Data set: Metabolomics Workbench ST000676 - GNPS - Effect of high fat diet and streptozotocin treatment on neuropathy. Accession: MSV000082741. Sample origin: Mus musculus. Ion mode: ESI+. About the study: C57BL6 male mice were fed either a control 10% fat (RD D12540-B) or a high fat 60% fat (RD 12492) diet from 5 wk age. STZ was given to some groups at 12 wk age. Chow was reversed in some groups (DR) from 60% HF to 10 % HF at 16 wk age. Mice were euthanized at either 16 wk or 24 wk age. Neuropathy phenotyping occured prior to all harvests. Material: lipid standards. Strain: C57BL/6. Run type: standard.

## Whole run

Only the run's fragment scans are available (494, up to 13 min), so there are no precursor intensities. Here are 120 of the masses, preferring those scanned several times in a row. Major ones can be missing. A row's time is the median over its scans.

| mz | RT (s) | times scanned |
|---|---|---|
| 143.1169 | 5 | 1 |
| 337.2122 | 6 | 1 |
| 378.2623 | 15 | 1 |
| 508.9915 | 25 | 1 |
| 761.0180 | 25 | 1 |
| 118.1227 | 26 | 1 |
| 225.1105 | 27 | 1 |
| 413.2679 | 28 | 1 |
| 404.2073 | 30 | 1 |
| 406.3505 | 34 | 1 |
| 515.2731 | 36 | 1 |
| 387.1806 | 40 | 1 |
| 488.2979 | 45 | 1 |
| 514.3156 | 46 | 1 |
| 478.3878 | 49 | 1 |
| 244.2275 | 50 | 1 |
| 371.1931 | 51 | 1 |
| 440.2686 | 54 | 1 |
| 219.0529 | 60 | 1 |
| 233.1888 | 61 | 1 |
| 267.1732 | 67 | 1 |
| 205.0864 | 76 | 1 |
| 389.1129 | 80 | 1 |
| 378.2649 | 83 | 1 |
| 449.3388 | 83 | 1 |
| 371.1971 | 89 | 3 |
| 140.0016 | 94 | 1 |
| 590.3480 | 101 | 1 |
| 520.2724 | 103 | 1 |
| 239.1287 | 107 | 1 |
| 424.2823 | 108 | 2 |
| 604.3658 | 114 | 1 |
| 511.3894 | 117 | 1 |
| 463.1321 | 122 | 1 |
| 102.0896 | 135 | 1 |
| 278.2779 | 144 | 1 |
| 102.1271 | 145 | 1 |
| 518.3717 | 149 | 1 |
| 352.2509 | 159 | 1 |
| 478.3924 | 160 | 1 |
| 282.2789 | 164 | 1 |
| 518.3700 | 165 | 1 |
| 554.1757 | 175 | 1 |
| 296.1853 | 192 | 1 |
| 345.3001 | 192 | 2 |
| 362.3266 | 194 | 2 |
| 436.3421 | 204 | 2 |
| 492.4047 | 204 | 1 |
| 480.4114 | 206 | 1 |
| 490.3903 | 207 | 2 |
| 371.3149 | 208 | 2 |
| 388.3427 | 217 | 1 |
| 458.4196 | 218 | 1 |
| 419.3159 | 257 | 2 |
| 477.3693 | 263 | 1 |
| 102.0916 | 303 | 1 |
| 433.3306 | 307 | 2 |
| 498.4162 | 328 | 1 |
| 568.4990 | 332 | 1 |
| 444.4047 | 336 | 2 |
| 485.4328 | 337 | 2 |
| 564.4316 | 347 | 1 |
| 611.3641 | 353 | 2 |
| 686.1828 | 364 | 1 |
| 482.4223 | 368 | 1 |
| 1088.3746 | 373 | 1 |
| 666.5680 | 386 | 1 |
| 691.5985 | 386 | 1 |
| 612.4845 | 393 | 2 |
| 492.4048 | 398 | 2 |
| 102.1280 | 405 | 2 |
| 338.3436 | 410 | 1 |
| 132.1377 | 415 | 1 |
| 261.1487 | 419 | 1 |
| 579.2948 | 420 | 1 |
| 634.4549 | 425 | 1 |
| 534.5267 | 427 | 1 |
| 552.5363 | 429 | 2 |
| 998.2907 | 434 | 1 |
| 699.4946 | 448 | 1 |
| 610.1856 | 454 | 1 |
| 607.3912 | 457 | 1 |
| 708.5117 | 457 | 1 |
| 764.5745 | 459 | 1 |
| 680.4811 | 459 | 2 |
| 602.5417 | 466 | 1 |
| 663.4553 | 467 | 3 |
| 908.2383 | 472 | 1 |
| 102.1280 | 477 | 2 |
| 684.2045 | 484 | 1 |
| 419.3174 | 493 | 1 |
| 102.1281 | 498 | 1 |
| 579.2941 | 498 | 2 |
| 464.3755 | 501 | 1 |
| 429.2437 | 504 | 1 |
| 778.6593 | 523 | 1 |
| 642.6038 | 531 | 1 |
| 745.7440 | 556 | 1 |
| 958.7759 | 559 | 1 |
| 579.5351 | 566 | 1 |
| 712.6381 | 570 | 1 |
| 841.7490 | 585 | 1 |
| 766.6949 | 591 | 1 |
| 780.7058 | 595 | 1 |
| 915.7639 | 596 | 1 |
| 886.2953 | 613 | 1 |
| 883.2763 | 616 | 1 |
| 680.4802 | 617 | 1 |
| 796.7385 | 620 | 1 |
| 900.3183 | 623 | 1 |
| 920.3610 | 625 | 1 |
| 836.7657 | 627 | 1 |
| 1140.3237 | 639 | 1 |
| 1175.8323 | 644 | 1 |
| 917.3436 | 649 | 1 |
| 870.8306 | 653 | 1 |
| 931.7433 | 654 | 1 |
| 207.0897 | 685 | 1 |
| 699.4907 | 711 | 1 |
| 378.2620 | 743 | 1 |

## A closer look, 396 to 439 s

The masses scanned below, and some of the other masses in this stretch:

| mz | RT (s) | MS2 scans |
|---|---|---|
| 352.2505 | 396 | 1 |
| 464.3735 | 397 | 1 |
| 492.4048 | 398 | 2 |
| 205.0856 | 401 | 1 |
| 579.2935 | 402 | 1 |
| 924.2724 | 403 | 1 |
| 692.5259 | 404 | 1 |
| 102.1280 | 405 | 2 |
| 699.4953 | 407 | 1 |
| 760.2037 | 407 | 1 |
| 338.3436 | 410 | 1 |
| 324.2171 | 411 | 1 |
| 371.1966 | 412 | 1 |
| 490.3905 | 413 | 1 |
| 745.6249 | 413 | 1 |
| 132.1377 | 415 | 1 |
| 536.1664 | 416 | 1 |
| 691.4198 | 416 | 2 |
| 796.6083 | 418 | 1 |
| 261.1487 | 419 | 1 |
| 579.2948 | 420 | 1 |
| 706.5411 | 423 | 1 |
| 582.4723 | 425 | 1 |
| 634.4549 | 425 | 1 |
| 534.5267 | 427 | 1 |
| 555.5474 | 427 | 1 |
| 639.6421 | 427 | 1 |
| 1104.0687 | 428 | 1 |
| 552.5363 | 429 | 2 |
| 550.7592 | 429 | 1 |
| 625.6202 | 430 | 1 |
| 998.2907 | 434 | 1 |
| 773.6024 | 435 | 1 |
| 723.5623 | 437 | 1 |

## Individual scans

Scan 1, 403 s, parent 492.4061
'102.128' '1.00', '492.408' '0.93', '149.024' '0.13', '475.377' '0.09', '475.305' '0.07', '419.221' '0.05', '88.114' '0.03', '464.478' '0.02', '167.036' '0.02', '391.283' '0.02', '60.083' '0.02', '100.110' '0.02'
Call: Tentative composition C30H54NO4+. A better scan would help confirm this. Confidence 0.78.
Annotated peaks: m/z 149.024 C8H5O3+; m/z 475.377 C30H51O4+ (NH3 lost); m/z 492.408 C30H54NO4+ (precursor)

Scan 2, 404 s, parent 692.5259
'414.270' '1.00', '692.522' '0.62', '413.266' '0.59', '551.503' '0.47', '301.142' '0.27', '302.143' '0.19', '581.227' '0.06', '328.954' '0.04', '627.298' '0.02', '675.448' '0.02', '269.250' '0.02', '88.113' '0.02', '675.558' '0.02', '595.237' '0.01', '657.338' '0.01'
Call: [M+H]+ of PE 32:0, C37H74NO8P (rule-based lipid annotation). Only the total of carbons and double bonds is known.
Annotated peaks: m/z 413.266 C19H42O7P+; m/z 551.503 C35H67O4+ (C2H8NO4P lost); m/z 692.522 C37H75NO8P+ (precursor)

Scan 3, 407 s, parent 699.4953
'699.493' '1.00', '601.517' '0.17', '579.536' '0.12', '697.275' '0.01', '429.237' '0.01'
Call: C37H73NaO8P+; most likely C37H73O8P as [M+Na]+. No structure assigned. Confidence 0.99.
Annotated peaks: m/z 579.536 C35H72NaO4+ (C2HO4P lost); m/z 601.517 C37H70NaO4+ (H3PO4 lost); m/z 699.493 C37H73NaO8P+ (precursor)

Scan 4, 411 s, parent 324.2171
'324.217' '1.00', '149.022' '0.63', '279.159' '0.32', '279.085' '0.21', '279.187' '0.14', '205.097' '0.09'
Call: Tentative composition C18H30NO4+. Confidence 0.52. Class: Benzene and substituted derivatives.
Annotated peaks: m/z 149.022 C8H5O3+; m/z 279.159 C16H23O4+ (C2H7N lost); m/z 324.217 C18H30NO4+ (precursor)

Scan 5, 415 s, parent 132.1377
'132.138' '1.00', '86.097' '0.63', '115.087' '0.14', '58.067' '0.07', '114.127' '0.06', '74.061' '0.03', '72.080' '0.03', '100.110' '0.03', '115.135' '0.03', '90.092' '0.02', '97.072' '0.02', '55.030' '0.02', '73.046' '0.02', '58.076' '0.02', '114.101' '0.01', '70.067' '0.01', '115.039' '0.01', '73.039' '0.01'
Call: C7H18NO+; most likely C7H17NO as [M+H]+. No structure assigned. Confidence 0.92. Class: Organonitrogen compounds.
Annotated peaks: m/z 72.080 C4H10N+ (C3H8O lost); m/z 74.061 C3H8NO+ (C4H10 lost); m/z 86.097 C5H12N+ (C2H6O lost); m/z 114.127 C7H16N+ (H2O lost); m/z 132.138 C7H18NO+ (precursor)

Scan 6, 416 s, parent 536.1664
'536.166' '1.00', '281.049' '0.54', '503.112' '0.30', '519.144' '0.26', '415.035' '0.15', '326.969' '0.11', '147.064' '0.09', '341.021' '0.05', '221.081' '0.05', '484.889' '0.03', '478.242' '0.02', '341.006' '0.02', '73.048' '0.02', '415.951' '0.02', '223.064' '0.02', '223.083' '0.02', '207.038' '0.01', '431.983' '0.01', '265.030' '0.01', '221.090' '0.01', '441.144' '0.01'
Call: Reads as siloxane background ion. Confidence 0.95.

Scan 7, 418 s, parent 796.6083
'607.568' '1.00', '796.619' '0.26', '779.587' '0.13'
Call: C42H87NO10P+; most likely C42H83O10P as [M+NH4]+. No structure assigned. A better scan would help confirm this. Confidence 0.78.
Annotated peaks: m/z 607.568 C39H75O4+

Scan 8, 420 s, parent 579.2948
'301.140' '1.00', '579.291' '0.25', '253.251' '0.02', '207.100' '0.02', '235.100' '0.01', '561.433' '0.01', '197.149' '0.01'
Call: Tentative composition C32H44NaO8+. Confidence 0.73.

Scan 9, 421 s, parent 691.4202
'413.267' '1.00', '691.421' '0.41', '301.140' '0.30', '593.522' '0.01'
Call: Tentative composition C40H60NaO8+. A better scan would help confirm this. Confidence 0.82.

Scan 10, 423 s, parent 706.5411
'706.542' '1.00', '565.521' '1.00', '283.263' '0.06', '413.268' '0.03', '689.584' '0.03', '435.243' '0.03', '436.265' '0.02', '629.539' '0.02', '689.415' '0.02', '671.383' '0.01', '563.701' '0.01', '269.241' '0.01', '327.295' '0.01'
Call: phosphatidylethanolamine; PE 33:0; C38H76NO8P; [M+H]+.
Annotated peaks: m/z 283.263 C18H35O2+; m/z 565.521 C36H69O4+ (C2H8NO4P lost); m/z 706.542 C38H77NO8P+ (precursor)

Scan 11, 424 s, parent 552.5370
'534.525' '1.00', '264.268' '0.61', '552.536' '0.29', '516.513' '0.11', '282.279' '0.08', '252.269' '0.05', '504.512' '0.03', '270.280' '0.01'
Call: The fragments point to ceramide: Cer 18:1;O2/17:0, C35H69NO3, [M+H]+.
Annotated peaks: m/z 252.269 C17H34N+; m/z 264.268 C18H34N+; m/z 282.279 C18H36NO+; m/z 516.513 C35H66NO+ (2 H2O lost); m/z 534.525 C35H68NO2+ (H2O lost); m/z 552.536 C35H70NO3+ (precursor)

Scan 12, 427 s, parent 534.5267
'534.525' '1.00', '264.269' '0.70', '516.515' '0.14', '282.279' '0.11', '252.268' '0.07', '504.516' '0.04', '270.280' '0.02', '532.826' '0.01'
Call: Comes out with scan 11, and the two masses fit one molecule, C35H69NO3, as [M+H]+ there and [M+H-H2O]+ here. That would make the ion C35H68NO2+.
Annotated peaks: m/z 252.268 C17H34N+; m/z 264.269 C18H34N+; m/z 282.279 C18H36NO+; m/z 504.516 C34H66NO+ (CH2O lost); m/z 516.515 C35H66NO+ (H2O lost); m/z 534.525 C35H68NO2+ (precursor)

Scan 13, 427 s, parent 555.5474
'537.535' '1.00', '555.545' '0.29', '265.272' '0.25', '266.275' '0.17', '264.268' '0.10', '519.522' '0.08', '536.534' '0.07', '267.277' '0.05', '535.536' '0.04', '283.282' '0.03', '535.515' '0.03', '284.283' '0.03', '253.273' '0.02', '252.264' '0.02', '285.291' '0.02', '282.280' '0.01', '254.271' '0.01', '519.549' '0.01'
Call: Tentative formulas, best first: C34H71N2O3+, score 0.88. If right, neutral C34H70N2O3, [M+H]+. Under C34H71N2O3+: fragments: 537.535 C34H69N2O2+, 519.522 C34H67N2O+, 264.268 C18H34N+. Mass differences fit H2O to 537.535.

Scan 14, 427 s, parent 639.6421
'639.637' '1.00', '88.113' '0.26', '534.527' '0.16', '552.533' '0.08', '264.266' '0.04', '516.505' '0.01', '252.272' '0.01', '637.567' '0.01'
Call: Tentative formulas, best first: C40H83N2O3+, score 0.14. Fragments with one fitting formula: 88.113 C5H14N+.

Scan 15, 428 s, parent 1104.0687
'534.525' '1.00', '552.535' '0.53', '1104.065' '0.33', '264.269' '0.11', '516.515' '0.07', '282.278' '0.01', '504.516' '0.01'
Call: Elutes with scan 11, and together they fit one molecule, C35H69NO3, as [M+H]+ there and [2M+H]+ here. So this ion is probably C70H139N2O6+.

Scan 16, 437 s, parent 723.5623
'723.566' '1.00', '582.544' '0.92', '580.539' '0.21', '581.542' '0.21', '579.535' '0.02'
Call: Tentative composition C38H80N2O8P+. Another ion of the same compound would help confirm this. Confidence 0.61.
Annotated peaks: m/z 582.544 C36H72NO4+ (C2H8NO4P lost); m/z 723.566 C38H80N2O8P+ (precursor)

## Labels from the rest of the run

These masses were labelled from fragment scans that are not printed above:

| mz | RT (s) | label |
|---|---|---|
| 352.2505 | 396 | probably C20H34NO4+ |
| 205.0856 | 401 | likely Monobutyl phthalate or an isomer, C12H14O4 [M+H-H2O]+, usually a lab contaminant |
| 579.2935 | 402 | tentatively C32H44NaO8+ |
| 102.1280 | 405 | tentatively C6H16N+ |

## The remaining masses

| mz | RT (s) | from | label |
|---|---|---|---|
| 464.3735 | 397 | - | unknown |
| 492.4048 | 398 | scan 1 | tentatively C30H54NO4+ |
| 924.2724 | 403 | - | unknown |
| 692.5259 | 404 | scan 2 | PE 32:0, C37H74NO8P [M+H]+ |
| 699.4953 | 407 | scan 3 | probably C37H73O8P [M+Na]+ |
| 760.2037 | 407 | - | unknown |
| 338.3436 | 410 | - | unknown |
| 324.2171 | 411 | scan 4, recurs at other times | tentatively C18H30NO4+ (perhaps background, or a peak's tail) |
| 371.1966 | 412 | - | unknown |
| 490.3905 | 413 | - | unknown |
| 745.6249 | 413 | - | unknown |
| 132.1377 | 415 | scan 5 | probably C7H17NO [M+H]+ |
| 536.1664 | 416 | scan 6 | probably a siloxane background ion |
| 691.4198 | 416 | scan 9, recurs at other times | tentatively C40H60NaO8+ (perhaps background, or a peak's tail) |
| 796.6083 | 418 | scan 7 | probably C42H83O10P [M+NH4]+ |
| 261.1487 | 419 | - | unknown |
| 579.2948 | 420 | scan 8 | tentatively C32H44NaO8+ |
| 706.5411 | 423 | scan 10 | PE 33:0, C38H76NO8P [M+H]+ |
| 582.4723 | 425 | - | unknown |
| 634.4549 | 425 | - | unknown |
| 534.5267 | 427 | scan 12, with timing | probably [M+H-H2O]+ of the molecule that gives 552.5363 (Cer 18:1;O2/17:0) |
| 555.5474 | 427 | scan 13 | unknown |
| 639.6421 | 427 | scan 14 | unknown |
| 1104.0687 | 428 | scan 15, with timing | probably [2M+H]+ of the molecule that gives 552.5363 (Cer 18:1;O2/17:0) |
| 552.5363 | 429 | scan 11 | Cer 18:1;O2/17:0, C35H69NO3 [M+H]+ |
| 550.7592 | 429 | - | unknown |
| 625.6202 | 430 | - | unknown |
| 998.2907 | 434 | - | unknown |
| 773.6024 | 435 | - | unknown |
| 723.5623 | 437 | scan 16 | tentatively C38H80N2O8P+ |

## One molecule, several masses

- At 429 s, 3 masses probably come from one molecule, Cer 18:1;O2/17:0 (C35H69NO3): 552.5363 [M+H]+, 534.5267 [M+H-H2O]+ and 1104.0687 [2M+H]+.